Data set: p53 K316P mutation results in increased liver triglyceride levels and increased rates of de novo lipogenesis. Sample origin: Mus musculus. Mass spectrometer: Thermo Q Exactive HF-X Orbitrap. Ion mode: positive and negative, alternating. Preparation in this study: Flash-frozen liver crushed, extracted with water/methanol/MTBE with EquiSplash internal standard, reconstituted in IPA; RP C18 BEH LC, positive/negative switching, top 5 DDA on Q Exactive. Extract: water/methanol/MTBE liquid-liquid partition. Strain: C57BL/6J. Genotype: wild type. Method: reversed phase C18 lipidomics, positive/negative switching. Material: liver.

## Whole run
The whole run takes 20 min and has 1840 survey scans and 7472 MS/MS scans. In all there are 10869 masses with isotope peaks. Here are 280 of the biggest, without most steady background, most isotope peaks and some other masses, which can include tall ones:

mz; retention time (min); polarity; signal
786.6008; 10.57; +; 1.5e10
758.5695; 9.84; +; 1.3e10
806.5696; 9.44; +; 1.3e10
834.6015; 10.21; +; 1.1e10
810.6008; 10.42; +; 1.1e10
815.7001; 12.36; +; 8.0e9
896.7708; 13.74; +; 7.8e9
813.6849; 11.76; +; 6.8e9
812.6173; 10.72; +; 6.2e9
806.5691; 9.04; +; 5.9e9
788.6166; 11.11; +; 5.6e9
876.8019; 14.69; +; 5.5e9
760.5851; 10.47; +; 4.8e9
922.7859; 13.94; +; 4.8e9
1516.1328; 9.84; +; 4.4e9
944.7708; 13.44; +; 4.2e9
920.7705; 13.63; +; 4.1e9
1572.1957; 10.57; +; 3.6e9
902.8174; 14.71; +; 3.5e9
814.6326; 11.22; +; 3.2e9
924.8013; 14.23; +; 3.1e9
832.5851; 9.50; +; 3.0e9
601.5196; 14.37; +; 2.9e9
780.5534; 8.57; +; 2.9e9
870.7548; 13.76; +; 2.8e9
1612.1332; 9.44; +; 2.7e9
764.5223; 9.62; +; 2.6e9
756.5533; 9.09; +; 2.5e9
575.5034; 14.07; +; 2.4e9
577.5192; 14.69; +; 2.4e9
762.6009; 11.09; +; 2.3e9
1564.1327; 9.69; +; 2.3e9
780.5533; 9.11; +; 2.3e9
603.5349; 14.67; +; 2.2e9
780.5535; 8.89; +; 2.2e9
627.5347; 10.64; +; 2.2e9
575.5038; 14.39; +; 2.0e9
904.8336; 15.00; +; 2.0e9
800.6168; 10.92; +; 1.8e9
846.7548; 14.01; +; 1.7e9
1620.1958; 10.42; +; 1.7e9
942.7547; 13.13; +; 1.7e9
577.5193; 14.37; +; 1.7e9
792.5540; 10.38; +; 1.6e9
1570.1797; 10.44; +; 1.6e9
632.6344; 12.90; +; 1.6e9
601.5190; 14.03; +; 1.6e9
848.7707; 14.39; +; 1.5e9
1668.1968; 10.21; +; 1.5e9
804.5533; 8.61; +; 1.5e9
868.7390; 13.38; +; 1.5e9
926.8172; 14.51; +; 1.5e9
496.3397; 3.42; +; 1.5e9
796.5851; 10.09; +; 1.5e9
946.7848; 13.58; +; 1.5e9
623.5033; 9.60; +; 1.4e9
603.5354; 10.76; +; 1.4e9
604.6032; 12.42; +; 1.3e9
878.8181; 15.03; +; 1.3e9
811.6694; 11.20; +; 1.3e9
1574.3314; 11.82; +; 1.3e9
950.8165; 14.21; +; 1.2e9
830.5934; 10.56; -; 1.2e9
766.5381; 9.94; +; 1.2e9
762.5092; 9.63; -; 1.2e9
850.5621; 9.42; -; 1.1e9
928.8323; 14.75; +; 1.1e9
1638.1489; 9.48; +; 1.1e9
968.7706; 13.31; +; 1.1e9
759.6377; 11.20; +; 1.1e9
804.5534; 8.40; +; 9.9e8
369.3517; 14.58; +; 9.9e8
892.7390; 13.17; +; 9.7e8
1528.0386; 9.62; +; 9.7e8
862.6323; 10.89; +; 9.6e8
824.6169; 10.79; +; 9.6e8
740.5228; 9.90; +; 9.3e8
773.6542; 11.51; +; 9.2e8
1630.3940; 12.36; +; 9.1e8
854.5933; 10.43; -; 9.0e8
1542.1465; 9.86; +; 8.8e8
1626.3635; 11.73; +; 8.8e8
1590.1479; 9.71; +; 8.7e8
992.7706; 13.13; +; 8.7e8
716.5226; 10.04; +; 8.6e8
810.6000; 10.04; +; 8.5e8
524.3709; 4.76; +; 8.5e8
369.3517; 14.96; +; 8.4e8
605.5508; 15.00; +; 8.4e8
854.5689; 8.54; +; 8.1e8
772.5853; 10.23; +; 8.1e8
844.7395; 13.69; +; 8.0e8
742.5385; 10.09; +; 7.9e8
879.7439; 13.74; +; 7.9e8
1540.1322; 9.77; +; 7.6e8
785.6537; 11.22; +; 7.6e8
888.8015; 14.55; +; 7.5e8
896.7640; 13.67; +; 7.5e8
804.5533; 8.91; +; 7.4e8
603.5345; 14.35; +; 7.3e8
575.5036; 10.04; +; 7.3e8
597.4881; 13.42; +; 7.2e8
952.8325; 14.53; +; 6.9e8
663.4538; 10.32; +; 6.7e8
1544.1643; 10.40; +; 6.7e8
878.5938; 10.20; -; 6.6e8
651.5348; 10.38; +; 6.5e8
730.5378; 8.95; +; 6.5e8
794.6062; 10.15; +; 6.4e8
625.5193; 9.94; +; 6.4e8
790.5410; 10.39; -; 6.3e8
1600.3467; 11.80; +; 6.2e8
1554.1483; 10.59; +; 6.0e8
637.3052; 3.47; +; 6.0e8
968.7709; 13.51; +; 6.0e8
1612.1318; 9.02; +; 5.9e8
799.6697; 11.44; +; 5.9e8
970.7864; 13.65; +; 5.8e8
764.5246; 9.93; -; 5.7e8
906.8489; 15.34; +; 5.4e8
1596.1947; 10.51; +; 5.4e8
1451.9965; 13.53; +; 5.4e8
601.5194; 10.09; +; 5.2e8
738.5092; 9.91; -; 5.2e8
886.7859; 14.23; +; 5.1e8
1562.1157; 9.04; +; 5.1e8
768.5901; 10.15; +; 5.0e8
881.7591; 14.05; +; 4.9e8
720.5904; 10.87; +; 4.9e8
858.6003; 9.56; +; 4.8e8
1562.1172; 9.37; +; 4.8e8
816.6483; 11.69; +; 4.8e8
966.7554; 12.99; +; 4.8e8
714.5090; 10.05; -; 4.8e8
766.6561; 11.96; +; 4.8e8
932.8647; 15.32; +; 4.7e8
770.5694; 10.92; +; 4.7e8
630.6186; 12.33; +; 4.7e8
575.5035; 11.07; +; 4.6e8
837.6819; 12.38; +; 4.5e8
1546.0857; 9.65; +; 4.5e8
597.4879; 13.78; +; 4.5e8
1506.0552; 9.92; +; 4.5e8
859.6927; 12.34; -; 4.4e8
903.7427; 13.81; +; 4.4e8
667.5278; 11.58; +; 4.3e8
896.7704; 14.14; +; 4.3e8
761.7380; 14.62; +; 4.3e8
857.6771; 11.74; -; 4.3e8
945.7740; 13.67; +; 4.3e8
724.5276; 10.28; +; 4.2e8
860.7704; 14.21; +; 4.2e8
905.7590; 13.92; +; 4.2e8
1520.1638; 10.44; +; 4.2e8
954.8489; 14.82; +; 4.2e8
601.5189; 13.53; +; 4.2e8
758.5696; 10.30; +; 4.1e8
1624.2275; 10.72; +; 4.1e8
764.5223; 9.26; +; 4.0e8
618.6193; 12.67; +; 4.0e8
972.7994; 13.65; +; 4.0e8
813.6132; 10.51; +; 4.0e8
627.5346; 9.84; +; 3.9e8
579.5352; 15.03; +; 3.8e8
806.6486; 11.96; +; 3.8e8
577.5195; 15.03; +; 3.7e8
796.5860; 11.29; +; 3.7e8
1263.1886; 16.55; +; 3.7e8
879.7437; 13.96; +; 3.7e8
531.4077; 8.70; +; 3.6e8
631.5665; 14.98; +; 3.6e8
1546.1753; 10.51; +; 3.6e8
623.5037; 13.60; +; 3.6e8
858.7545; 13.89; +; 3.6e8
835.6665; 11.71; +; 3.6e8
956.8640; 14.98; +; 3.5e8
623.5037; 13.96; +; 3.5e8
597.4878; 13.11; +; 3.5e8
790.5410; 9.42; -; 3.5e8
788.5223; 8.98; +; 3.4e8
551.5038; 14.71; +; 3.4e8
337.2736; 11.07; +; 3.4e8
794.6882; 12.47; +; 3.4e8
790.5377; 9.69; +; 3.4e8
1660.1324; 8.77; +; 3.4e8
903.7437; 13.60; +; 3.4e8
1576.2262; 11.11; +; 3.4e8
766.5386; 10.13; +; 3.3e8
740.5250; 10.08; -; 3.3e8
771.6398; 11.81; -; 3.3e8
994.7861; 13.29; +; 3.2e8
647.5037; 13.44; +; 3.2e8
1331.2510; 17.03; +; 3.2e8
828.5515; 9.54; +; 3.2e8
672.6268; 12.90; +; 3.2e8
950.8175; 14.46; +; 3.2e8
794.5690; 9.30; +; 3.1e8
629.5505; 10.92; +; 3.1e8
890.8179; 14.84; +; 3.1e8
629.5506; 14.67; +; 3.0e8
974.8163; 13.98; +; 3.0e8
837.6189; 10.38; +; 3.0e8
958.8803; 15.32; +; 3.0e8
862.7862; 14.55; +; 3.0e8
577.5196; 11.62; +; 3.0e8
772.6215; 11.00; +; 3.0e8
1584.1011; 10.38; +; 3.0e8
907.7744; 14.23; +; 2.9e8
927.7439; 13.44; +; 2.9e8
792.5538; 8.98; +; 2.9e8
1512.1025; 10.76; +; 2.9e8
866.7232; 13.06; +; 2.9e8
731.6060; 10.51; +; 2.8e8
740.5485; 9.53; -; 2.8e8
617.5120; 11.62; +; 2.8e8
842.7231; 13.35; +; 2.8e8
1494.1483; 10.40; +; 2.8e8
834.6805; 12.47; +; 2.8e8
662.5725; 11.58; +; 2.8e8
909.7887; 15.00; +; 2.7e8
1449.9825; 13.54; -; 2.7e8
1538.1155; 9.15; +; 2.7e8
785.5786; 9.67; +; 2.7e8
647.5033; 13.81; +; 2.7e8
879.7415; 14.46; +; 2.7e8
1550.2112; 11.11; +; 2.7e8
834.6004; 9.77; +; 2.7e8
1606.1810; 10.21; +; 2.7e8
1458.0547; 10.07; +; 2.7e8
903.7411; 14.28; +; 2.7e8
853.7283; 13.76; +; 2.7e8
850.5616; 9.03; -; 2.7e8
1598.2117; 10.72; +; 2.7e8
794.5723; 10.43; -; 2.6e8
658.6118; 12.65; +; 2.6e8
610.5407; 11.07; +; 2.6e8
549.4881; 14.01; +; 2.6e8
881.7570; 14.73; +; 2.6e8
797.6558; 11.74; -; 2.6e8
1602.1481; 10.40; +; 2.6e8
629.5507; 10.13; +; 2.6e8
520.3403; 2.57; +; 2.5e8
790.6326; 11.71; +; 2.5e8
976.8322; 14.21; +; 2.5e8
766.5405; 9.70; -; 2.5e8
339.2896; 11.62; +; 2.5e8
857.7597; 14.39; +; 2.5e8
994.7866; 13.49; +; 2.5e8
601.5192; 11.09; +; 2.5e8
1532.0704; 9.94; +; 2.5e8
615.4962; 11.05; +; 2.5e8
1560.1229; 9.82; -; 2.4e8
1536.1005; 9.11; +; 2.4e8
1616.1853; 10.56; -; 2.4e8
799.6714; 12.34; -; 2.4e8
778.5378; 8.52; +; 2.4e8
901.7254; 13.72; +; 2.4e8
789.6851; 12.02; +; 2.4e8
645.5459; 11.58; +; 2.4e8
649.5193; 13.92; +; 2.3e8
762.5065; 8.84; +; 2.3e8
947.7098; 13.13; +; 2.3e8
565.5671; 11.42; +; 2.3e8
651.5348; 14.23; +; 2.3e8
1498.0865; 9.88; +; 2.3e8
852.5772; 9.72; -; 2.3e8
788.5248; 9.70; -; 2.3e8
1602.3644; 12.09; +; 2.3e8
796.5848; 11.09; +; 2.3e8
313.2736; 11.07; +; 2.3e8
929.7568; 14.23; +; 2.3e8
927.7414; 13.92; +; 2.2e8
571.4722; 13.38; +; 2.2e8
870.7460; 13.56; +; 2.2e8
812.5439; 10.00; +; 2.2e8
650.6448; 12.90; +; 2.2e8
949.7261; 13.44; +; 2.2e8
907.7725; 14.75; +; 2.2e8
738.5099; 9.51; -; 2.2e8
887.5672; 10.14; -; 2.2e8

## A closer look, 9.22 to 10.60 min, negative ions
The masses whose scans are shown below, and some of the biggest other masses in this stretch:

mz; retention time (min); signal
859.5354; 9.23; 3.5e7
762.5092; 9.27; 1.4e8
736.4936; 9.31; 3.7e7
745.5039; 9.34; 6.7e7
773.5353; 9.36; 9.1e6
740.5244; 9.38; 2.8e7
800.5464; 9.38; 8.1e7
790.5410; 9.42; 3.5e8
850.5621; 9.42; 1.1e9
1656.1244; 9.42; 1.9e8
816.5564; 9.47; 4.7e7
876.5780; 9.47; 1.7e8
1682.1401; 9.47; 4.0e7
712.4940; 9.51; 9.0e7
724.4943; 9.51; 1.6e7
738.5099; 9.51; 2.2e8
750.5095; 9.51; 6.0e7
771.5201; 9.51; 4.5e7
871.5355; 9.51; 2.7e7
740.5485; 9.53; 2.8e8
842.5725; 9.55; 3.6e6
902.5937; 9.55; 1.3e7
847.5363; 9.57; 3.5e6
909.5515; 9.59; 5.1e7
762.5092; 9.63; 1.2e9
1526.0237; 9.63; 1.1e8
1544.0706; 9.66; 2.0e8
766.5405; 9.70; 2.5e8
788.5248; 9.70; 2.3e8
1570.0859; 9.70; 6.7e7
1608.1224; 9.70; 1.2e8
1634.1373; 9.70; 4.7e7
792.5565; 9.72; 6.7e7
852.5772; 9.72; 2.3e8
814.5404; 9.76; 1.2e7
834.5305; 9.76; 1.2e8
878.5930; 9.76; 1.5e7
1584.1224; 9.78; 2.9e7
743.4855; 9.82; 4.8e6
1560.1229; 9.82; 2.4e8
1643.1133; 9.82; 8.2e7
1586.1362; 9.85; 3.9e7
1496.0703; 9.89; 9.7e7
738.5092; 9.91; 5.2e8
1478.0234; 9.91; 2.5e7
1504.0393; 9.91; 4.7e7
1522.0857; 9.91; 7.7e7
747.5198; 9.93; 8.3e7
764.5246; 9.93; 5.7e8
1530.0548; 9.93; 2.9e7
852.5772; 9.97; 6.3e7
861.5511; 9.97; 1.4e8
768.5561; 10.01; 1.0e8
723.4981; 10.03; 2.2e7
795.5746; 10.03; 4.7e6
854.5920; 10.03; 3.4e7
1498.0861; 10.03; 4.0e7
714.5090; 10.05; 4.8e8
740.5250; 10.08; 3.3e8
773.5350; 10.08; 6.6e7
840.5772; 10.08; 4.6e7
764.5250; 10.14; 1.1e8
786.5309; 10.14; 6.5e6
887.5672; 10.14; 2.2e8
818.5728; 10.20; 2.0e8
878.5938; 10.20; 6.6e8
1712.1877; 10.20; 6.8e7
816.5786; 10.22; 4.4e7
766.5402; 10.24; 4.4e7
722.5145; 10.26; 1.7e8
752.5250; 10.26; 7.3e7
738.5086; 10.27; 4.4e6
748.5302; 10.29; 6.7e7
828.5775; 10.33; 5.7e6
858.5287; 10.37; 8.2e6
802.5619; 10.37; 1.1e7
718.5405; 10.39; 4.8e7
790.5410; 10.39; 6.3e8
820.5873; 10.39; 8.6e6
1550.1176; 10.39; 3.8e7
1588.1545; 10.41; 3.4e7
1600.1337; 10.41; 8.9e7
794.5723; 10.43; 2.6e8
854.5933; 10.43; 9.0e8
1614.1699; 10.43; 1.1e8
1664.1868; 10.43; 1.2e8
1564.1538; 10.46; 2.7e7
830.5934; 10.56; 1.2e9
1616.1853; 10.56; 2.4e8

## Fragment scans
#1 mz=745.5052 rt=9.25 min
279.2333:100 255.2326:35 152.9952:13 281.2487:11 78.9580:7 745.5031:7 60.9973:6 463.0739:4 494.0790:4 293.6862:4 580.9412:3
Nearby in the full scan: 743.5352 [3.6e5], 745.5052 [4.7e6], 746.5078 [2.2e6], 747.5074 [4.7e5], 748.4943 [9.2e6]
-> Level 3: PG 16:0_18:2 | C40H75O10P | [M-H]-. Double-bond positions are not determined.
Peak assignments: 279.2333: C18H31O2-; 281.2487: C18H33O2-; 745.5031: precursor

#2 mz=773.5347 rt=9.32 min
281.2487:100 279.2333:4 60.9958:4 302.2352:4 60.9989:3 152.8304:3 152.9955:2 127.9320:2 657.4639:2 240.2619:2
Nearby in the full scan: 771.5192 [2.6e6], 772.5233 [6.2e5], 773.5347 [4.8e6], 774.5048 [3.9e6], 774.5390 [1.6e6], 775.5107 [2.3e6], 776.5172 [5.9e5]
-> [M-H]- of PG 18:1_18:1, C42H79O10P (rule-based lipid annotation). Double-bond positions are not determined.
Peak assignments: 279.2333: C18H31O2-; 281.2487: C18H33O2-

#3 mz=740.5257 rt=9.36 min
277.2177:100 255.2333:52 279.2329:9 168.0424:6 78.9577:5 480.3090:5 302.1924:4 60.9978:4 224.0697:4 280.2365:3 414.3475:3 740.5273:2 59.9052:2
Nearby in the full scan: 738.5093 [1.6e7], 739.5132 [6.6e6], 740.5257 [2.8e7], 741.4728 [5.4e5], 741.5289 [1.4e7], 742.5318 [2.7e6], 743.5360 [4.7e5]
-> Ion C41H75NO8P-, likely [M-H]- of C41H76NO8P; structure open. Class: Glycerophospholipids.
Candidates for C41H76NO8P [M-H]-, with the chance of each: CCC=CCC=CCC=CCCCCCCCC(=O)OCC(COP(=O)(O)OCCN(C)C)OC(=O)CCCCCCCCCCCCCCC (0.19); CCC=CCC=CCC=CCCCCCCCC(=O)OC(COC(=O)CCCCCCCCCCCCCCC)COP(=O)(O)OCCN(C)C (0.18); something else (0.63)
Peak assignments: 255.2333: C16H31O2-; 277.2177: C18H29O2-; 279.2329: C18H31O2-; 302.1924: C22H24N-; 740.5273: precursor

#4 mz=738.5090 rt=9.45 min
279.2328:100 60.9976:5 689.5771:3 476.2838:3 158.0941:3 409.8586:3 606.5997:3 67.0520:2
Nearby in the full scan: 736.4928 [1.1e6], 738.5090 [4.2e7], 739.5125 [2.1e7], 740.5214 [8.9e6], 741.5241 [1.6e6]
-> The ion is C41H73NO8P-.

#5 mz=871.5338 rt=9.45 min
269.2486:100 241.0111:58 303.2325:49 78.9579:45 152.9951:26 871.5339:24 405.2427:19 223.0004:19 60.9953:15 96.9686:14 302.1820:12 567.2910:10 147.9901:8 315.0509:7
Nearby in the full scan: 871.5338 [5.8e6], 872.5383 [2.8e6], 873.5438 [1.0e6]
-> PI 17:0_20:4, C46H81O13P, [M-H]-; phosphatidylinositol by its class-specific fragments. Chain lengths come from the fragments; sn-positions and double-bond positions are open.
Peak assignments: 269.2486: C17H33O2-; 315.0509: C9H16O10P-; 405.2427: C20H38O6P-; 871.5339: precursor

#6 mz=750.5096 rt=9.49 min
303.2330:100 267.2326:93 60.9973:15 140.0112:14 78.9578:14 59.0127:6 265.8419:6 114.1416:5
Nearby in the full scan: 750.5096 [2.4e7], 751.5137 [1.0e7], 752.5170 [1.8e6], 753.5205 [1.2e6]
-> PE 17:1_20:4, C42H74NO8P, [M-H]-; phosphatidylethanolamine by its class-specific fragments.
Peak assignments: 140.0112: C6H4O4-•; 303.2330: C20H31O2-

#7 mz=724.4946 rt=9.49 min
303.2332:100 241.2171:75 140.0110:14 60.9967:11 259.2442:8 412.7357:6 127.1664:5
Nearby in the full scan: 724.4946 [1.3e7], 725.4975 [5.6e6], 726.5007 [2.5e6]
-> PE 15:0_20:4, C40H72NO8P, [M-H]-; phosphatidylethanolamine by its class-specific fragments.
Peak assignments: 259.2442: C19H31-; 303.2332: C20H31O2-

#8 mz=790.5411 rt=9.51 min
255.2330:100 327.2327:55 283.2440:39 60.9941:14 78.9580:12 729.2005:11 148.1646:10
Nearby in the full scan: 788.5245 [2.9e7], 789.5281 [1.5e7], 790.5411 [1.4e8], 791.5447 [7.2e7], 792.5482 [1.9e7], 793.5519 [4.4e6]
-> Ion C45H77NO8P-, likely [M-H]- of C45H78NO8P; structure open. Class: Glycerophospholipids.
Candidates for C45H78NO8P [M-H]-, with the chance of each: PE-NMe2(16:0/22:6(4Z,7Z,10Z,13Z,16Z,19Z)), CCC=CCC=CCC=CCC=CCC=CCC=CCCC(=O)OC(COC(=O)CCCCCCCCCCCCCCC)COP(=O)(O)OCCN(C)C (0.22); PE-NMe2(22:6(4Z,7Z,10Z,13Z,16Z,19Z)/16:0), CCC=CCC=CCC=CCC=CCC=CCC=CCCC(=O)OCC(COP(=O)(O)OCCN(C)C)OC(=O)CCCCCCCCCCCCCCC (0.17); something else (0.61)
Peak assignments: 60.9941: CHO3-; 255.2330: C16H31O2-; 283.2440: C21H31-; 327.2327: C15H36O5P-

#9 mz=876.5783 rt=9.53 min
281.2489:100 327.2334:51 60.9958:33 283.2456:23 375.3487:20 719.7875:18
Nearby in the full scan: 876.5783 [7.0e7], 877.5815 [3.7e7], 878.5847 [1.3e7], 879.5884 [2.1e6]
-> Ion C49H83NO10P-, likely [M+HCOO]- of C48H82NO8P; structure open. Class: Glycerophospholipids.
Peak assignments: 281.2489: C18H33O2-; 327.2334: C22H31O2-; 375.3487: C22H47O4-

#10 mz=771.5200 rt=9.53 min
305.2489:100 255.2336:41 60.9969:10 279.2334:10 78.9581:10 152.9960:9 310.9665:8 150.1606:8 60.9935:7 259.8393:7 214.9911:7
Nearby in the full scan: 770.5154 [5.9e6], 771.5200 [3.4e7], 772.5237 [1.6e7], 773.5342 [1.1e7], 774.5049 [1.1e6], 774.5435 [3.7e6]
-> PG 16:0_20:3, C42H77O10P, [M-H]-; phosphatidylglycerol (or its isomer BMP) by its class-specific fragments. Chain lengths come from the fragments; sn-positions and double-bond positions are open.
Peak assignments: 60.9935: CHO3-; 152.9960: C3H6O5P-; 255.2336: C16H31O2-; 279.2334: C18H31O2-; 305.2489: C20H33O2-

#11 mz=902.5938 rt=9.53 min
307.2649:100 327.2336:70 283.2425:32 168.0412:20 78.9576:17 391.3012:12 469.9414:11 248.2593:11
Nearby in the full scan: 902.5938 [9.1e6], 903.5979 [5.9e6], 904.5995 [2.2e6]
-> Ion C51H85NO10P-, likely [M+HCOO]- of C50H84NO8P; structure open. Class: Glycerophospholipids.
Peak assignments: 307.2649: C20H35O2-; 327.2336: C22H31O2-

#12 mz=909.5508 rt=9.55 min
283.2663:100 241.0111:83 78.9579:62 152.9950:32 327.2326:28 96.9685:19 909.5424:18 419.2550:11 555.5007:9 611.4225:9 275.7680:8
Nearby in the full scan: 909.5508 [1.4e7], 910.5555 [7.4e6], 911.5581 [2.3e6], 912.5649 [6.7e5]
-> Level 3: PI 18:0_22:6 | C49H83O13P | [M-H]-. Double-bond positions are not determined.
Peak assignments: 283.2663: C18H35O2-; 327.2326: C15H36O5P-; 555.5007: C34H67O5-; 909.5424: precursor

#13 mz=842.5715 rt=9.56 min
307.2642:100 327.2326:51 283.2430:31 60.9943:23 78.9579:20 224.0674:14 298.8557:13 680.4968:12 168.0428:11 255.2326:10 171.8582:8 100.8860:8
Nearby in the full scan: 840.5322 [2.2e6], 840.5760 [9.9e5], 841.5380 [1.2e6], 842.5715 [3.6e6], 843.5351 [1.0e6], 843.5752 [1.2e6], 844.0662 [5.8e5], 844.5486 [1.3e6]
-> The ion is C49H81NO8P-. Another ion of the same compound would help confirm this.

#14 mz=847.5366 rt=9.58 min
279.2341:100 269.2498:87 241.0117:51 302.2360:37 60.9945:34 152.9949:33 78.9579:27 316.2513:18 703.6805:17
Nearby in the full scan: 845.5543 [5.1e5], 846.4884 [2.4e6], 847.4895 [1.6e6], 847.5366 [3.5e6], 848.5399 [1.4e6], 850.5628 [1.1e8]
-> [M-H]- of PI 17:0_18:2, C44H81O13P (rule-based lipid annotation).
Peak assignments: 269.2498: C17H33O2-; 279.2341: C18H31O2-

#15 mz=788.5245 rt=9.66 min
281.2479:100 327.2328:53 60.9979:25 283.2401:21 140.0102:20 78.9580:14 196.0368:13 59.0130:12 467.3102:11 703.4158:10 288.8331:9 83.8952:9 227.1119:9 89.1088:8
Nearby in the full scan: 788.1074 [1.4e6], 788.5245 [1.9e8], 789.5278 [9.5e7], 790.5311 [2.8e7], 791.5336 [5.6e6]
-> The ion is C45H75NO8P-. A better scan would help confirm this.

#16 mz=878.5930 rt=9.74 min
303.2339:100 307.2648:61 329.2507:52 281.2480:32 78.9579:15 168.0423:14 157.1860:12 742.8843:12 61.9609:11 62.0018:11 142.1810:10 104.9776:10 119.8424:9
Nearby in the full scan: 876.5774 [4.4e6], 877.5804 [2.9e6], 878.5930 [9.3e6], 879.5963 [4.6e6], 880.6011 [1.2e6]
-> Ion C49H85NO10P-, likely [M+HCOO]- of C48H84NO8P; structure open. Class: Glycerophospholipids.
Peak assignments: 303.2339: C20H31O2-; 307.2648: C20H35O2-; 329.2507: C22H33O2-

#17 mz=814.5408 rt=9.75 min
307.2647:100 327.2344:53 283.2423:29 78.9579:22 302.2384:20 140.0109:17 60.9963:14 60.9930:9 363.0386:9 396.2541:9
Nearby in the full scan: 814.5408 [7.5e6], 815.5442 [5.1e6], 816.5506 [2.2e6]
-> The fragments point to phosphatidylethanolamine: PE 20:2_22:6, C47H78NO8P, [M-H]-.
Peak assignments: 60.9930: CHO3-; 307.2647: C20H35O2-; 327.2344: C22H31O2-; 396.2541: C18H39NO6P-

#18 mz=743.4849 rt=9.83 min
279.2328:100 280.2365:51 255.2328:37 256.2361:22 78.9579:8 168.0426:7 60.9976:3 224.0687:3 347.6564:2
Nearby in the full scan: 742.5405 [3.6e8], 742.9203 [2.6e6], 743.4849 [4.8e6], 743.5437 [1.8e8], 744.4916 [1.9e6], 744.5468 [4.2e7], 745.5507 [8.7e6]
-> The ion is C40H72O10P-. The spectrum may be mixed.

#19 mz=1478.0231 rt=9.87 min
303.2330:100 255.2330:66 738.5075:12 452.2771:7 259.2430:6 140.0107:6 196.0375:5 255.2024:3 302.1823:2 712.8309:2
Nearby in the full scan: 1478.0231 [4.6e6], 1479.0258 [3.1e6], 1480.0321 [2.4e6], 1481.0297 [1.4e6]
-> [2M-H]- of PE 36:4, C41H74NO8P. Another ion of the same compound would help confirm this.
Peak assignments: 255.2330: C16H31O2-; 303.2330: C20H31O2-

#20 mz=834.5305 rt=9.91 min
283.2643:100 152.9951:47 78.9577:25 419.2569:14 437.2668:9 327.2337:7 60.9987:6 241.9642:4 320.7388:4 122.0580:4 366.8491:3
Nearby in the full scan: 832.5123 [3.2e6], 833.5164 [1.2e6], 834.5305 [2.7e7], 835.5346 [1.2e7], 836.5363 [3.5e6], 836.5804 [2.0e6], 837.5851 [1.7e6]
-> The ion is C46H77NO10P-. Class: Glycerophospholipids.
Peak assignments: 283.2643: C18H35O2-; 327.2337: C22H31O2-; 419.2569: C21H40O6P-

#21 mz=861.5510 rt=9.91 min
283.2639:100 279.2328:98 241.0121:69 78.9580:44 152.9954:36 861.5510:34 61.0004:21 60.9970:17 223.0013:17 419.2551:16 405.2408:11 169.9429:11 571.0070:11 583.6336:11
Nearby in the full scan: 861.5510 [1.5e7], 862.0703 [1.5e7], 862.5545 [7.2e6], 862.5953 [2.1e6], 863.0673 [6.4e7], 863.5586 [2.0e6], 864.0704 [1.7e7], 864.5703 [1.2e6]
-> Tentative composition C45H82O13P-. The call may need more than this one scan. The spectrum may be mixed.

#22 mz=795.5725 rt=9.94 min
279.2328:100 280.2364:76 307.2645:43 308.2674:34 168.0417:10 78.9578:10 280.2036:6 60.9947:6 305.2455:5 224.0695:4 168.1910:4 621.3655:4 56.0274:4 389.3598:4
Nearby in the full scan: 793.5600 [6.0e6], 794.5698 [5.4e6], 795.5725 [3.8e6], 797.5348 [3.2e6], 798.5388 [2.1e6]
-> Tentative composition C45H81NO8P-. What was isolated is the M+1 isotope of that ion.

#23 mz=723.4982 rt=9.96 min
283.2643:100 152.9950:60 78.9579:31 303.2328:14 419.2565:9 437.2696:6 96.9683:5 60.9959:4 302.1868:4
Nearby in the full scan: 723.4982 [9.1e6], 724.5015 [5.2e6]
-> Level 3: PA 18:0_20:4 | C41H73O8P | [M-H]-.
Peak assignments: 283.2643: C18H35O2-; 437.2696: C21H42O7P-

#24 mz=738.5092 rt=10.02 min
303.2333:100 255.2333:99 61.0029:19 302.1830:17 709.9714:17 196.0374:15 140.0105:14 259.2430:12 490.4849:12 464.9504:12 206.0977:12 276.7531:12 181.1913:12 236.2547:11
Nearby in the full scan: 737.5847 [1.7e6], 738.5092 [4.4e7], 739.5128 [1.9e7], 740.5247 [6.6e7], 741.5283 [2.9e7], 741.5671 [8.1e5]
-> Comes out with scan 19, and together they fit one molecule, C41H74NO8P, as [2M-H]- there and [M-H]- here. phosphatidylethanolamine; PE 16:0_20:4; C41H74NO8P; [M-H]-.
Peak assignments: 206.0977: C15H12N-; 255.2333: C16H31O2-; 303.2333: C20H31O2-

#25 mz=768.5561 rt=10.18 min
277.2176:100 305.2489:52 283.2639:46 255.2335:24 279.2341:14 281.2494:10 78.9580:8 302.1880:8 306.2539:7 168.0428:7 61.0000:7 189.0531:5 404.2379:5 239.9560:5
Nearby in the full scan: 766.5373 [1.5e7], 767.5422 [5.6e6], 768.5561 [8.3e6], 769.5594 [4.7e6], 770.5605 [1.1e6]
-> Ion C43H79NO8P-, likely [M-H]- of C43H80NO8P; structure open. Class: Glycerophospholipids.
Candidates for C43H80NO8P [M-H]-, with the chance of each: PE-NMe2(18:3(9Z,12Z,15Z)/18:0), CCC=CCC=CCC=CCCCCCCCC(=O)OCC(COP(=O)(O)OCCN(C)C)OC(=O)CCCCCCCCCCCCCCCCC (0.29); something else (0.71)
Peak assignments: 168.0428: C4H11NO4P-; 189.0531: C4H14O6P-; 255.2335: C16H31O2-; 277.2176: C18H29O2-; 279.2341: C18H31O2-; 281.2494: C18H33O2-; 305.2489: C20H33O2-; 404.2379: C23H35NO3P-

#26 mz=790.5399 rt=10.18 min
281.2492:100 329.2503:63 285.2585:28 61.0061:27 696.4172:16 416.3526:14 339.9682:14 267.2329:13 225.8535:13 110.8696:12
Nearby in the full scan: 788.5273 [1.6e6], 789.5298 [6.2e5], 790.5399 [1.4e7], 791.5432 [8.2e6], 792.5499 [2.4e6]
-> Ion C45H77NO8P-, likely [M-H]- of C45H78NO8P; structure open. Class: Glycerophospholipids.
Peak assignments: 267.2329: C17H31O2-; 281.2492: C18H33O2-; 329.2503: C22H33O2-

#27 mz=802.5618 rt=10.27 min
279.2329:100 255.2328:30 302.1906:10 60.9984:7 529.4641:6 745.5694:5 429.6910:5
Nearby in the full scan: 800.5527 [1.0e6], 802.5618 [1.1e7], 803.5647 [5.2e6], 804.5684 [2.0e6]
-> Tentative composition C43H81NO10P-. Class: Glycerophospholipids.
Peak assignments: 279.2329: C18H31O2-; 302.1906: C15H29NO3P-; 529.4641: C35H61O3-

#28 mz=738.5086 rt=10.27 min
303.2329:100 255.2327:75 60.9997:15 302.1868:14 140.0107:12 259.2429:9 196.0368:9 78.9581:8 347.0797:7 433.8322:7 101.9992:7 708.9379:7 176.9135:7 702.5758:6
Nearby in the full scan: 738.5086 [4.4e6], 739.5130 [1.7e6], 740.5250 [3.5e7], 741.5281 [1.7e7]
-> Tentative composition C41H73NO8P-. A better scan would help confirm this.

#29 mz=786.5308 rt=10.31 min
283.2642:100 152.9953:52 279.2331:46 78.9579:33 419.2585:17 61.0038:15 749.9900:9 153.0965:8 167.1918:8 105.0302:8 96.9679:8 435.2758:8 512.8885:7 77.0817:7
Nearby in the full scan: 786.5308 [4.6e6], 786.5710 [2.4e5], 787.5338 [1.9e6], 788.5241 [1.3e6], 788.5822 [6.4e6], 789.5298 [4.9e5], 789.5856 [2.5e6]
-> The ion is C42H77NO10P-. Class: Glycerophospholipids. A better scan would help confirm this.
Peak assignments: 279.2331: C18H31O2-; 283.2642: C18H35O2-; 419.2585: C21H40O6P-; 435.2758: C25H39O6-

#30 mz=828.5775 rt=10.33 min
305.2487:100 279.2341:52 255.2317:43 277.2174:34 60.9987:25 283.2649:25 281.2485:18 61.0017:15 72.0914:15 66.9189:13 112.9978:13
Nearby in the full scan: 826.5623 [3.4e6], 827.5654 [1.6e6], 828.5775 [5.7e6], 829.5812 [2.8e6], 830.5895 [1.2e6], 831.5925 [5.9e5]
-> Tentative composition C45H83NO10P-. Class: Glycerophospholipids.
Peak assignments: 277.2174: C18H29O2-; 279.2341: C18H31O2-; 283.2649: C18H35O2-; 305.2487: C20H33O2-

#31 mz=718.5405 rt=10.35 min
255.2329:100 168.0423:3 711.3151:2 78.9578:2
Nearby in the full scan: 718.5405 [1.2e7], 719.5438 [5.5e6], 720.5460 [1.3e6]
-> Probably PE 34:0, C39H78NO8P, as [M-H]-.
Peak assignments: 255.2329: C16H31O2-

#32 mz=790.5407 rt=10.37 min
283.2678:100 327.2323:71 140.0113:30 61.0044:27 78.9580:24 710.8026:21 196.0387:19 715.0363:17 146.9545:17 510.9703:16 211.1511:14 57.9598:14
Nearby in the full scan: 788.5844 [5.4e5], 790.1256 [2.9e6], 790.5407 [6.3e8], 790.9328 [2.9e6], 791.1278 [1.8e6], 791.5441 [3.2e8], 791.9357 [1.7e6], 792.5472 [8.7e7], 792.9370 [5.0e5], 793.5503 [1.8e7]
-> The ion is C45H77NO8P-. Much of the strong signal is not assigned to this ion.

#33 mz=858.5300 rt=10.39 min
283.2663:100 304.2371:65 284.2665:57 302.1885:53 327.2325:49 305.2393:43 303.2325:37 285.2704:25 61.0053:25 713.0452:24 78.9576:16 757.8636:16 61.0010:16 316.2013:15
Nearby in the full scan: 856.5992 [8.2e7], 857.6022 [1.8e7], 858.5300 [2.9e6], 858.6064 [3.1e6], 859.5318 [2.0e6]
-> This mass peaks at the same time as that of scan 26, and together they fit one molecule, C45H78NO8P, as [M-H]- there and [M-H+HCOONa]- here. Going by this scan only: Probably PE 42:9, C47H76NO8P, as [M+HCOO]-. The spectrum may be mixed.

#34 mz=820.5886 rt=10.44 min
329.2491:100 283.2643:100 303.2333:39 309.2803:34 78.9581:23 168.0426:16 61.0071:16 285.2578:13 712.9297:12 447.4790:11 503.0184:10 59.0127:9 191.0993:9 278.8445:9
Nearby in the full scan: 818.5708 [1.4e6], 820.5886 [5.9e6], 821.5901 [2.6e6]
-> Ion C47H83NO8P-, likely [M-H]- of C47H84NO8P; structure open. Class: Glycerophospholipids.
Candidates for C47H84NO8P [M-H]-, with the chance of each: CCC=CCC=CCC=CCC=CCCCCCCC(=O)OCC(COP(=O)(O)OCCN(C)C)OC(=O)CCCCCCCCCC=CCCCCCCCC (0.24); CCCCCC=CCC=CCC=CCC=CCC=CCCC(=O)OCC(COP(=O)(O)OCCN(C)C)OC(=O)CCCCCCCCCCCCCCCCC (0.04); something else (0.72)
Peak assignments: 168.0426: C8H8O4-•; 283.2643: C18H35O2-; 303.2333: C20H31O2-; 309.2803: C20H37O2-; 329.2491: C22H33O2-

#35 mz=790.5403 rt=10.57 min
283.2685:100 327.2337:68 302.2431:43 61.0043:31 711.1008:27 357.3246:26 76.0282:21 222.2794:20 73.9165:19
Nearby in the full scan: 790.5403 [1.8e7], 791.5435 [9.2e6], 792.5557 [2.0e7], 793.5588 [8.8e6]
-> Tentative composition C45H77NO8P-. Much of the strong signal is not assigned to this ion.

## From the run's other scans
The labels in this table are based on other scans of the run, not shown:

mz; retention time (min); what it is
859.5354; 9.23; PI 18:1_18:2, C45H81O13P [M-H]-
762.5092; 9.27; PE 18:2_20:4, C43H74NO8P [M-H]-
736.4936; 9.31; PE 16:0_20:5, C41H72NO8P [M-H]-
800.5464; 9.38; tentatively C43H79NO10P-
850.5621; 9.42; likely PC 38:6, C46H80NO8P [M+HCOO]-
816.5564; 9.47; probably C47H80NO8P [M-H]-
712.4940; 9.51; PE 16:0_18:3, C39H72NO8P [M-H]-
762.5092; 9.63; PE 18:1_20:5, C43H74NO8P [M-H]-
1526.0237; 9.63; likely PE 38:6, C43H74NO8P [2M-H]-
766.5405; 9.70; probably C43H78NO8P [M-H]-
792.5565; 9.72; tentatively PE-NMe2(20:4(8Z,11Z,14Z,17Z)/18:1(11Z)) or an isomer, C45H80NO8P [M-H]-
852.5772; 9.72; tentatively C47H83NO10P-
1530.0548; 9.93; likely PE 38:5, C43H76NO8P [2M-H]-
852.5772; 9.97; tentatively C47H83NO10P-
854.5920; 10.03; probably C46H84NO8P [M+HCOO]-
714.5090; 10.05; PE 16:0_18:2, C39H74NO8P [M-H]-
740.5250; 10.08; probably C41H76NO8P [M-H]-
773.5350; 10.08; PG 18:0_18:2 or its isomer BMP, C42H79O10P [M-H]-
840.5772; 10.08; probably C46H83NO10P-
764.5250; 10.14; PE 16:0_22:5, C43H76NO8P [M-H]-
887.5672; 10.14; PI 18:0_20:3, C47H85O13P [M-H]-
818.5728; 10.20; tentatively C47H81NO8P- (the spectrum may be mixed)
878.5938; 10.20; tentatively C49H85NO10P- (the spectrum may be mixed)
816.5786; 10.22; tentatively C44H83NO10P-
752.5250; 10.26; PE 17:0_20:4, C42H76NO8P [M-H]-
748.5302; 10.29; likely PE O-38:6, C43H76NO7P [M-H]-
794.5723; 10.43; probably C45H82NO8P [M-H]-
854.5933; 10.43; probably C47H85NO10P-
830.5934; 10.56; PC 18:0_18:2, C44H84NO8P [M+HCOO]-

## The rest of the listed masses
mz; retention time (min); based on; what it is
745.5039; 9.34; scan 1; PG 16:0_18:2 or its isomer BMP, C40H75O10P [M-H]-
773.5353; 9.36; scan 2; PG 18:1_18:1 or its isomer BMP, C42H79O10P [M-H]-
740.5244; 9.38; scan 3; probably C41H76NO8P [M-H]-
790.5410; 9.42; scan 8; probably C45H78NO8P [M-H]-
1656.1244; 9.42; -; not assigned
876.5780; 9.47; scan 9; probably C48H82NO8P [M+HCOO]-
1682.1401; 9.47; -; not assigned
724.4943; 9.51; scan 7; PE 15:0_20:4, C40H72NO8P [M-H]-
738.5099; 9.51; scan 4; probably C41H73NO8P-
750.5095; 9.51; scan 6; PE 17:1_20:4, C42H74NO8P [M-H]-
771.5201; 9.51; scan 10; PG 16:0_20:3 or its isomer BMP, C42H77O10P [M-H]-
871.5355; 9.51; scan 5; PI 17:0_20:4, C46H81O13P [M-H]-
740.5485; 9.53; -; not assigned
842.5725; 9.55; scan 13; probably C49H81NO8P-
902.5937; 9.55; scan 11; probably C50H84NO8P [M+HCOO]-
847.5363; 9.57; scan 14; PI 17:0_18:2, C44H81O13P [M-H]-
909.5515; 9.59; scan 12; PI 18:0_22:6, C49H83O13P [M-H]-
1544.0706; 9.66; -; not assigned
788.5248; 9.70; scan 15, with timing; probably C45H75NO8P-, though it may just be [M+Na-2H]- of the molecule that gives 766.5405 (C43H78NO8P)
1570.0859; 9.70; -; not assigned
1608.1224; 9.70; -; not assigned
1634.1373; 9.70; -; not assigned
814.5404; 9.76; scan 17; PE 20:2_22:6, C47H78NO8P [M-H]-
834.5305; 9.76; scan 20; C46H77NO10P-
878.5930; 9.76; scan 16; probably C48H84NO8P [M+HCOO]-
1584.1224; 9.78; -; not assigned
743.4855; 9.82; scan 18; probably C40H72O10P- (the spectrum may be mixed)
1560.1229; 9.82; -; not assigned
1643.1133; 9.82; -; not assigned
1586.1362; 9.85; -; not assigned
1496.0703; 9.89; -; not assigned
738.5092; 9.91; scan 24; PE 16:0_20:4, C41H74NO8P [M-H]-
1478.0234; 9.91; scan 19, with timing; probably [2M-H]- of the molecule that gives 738.5092 (PE 16:0_20:4)
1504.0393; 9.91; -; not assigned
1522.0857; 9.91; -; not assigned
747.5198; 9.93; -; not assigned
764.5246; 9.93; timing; probably [M-H]- of the molecule that gives 1530.0548 (likely PE 38:5)
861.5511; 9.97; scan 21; tentatively C45H82O13P- (the spectrum may be mixed)
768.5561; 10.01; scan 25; probably C43H80NO8P [M-H]-
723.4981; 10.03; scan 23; PA 18:0_20:4, C41H73O8P [M-H]-
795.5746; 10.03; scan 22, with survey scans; probably an isotope peak of 794.5709
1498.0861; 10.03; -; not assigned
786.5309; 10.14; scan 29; probably C42H77NO10P-
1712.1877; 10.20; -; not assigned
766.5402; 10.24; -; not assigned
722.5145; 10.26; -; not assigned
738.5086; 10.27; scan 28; tentatively C41H73NO8P-
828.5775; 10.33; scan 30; tentatively C45H83NO10P-
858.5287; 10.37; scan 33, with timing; likely PE 42:9, C47H76NO8P [M+HCOO]- (the spectrum may be mixed), though it may just be [M-H+HCOONa]- of the molecule that gives 790.5410 (C45H78NO8P)
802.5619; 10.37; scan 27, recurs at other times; tentatively C43H81NO10P- (perhaps background, or a peak's tail)
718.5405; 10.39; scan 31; likely PE 34:0, C39H78NO8P [M-H]-
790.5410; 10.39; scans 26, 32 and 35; probably C45H78NO8P [M-H]-
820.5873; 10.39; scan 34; probably C47H84NO8P [M-H]-
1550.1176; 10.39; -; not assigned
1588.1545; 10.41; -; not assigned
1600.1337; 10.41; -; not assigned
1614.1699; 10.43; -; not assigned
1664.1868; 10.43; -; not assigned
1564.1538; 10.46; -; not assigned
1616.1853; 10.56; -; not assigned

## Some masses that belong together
- At 9.91 min, 2 masses probably come from one molecule, PE 16:0_20:4 (C41H74NO8P): 738.5092 [M-H]- and 1478.0234 [2M-H]-.
- At 9.93 min, 2 masses probably come from one molecule, likely PE 38:5 (C43H76NO8P): 1530.0548 [2M-H]- and 764.5246 [M-H]-.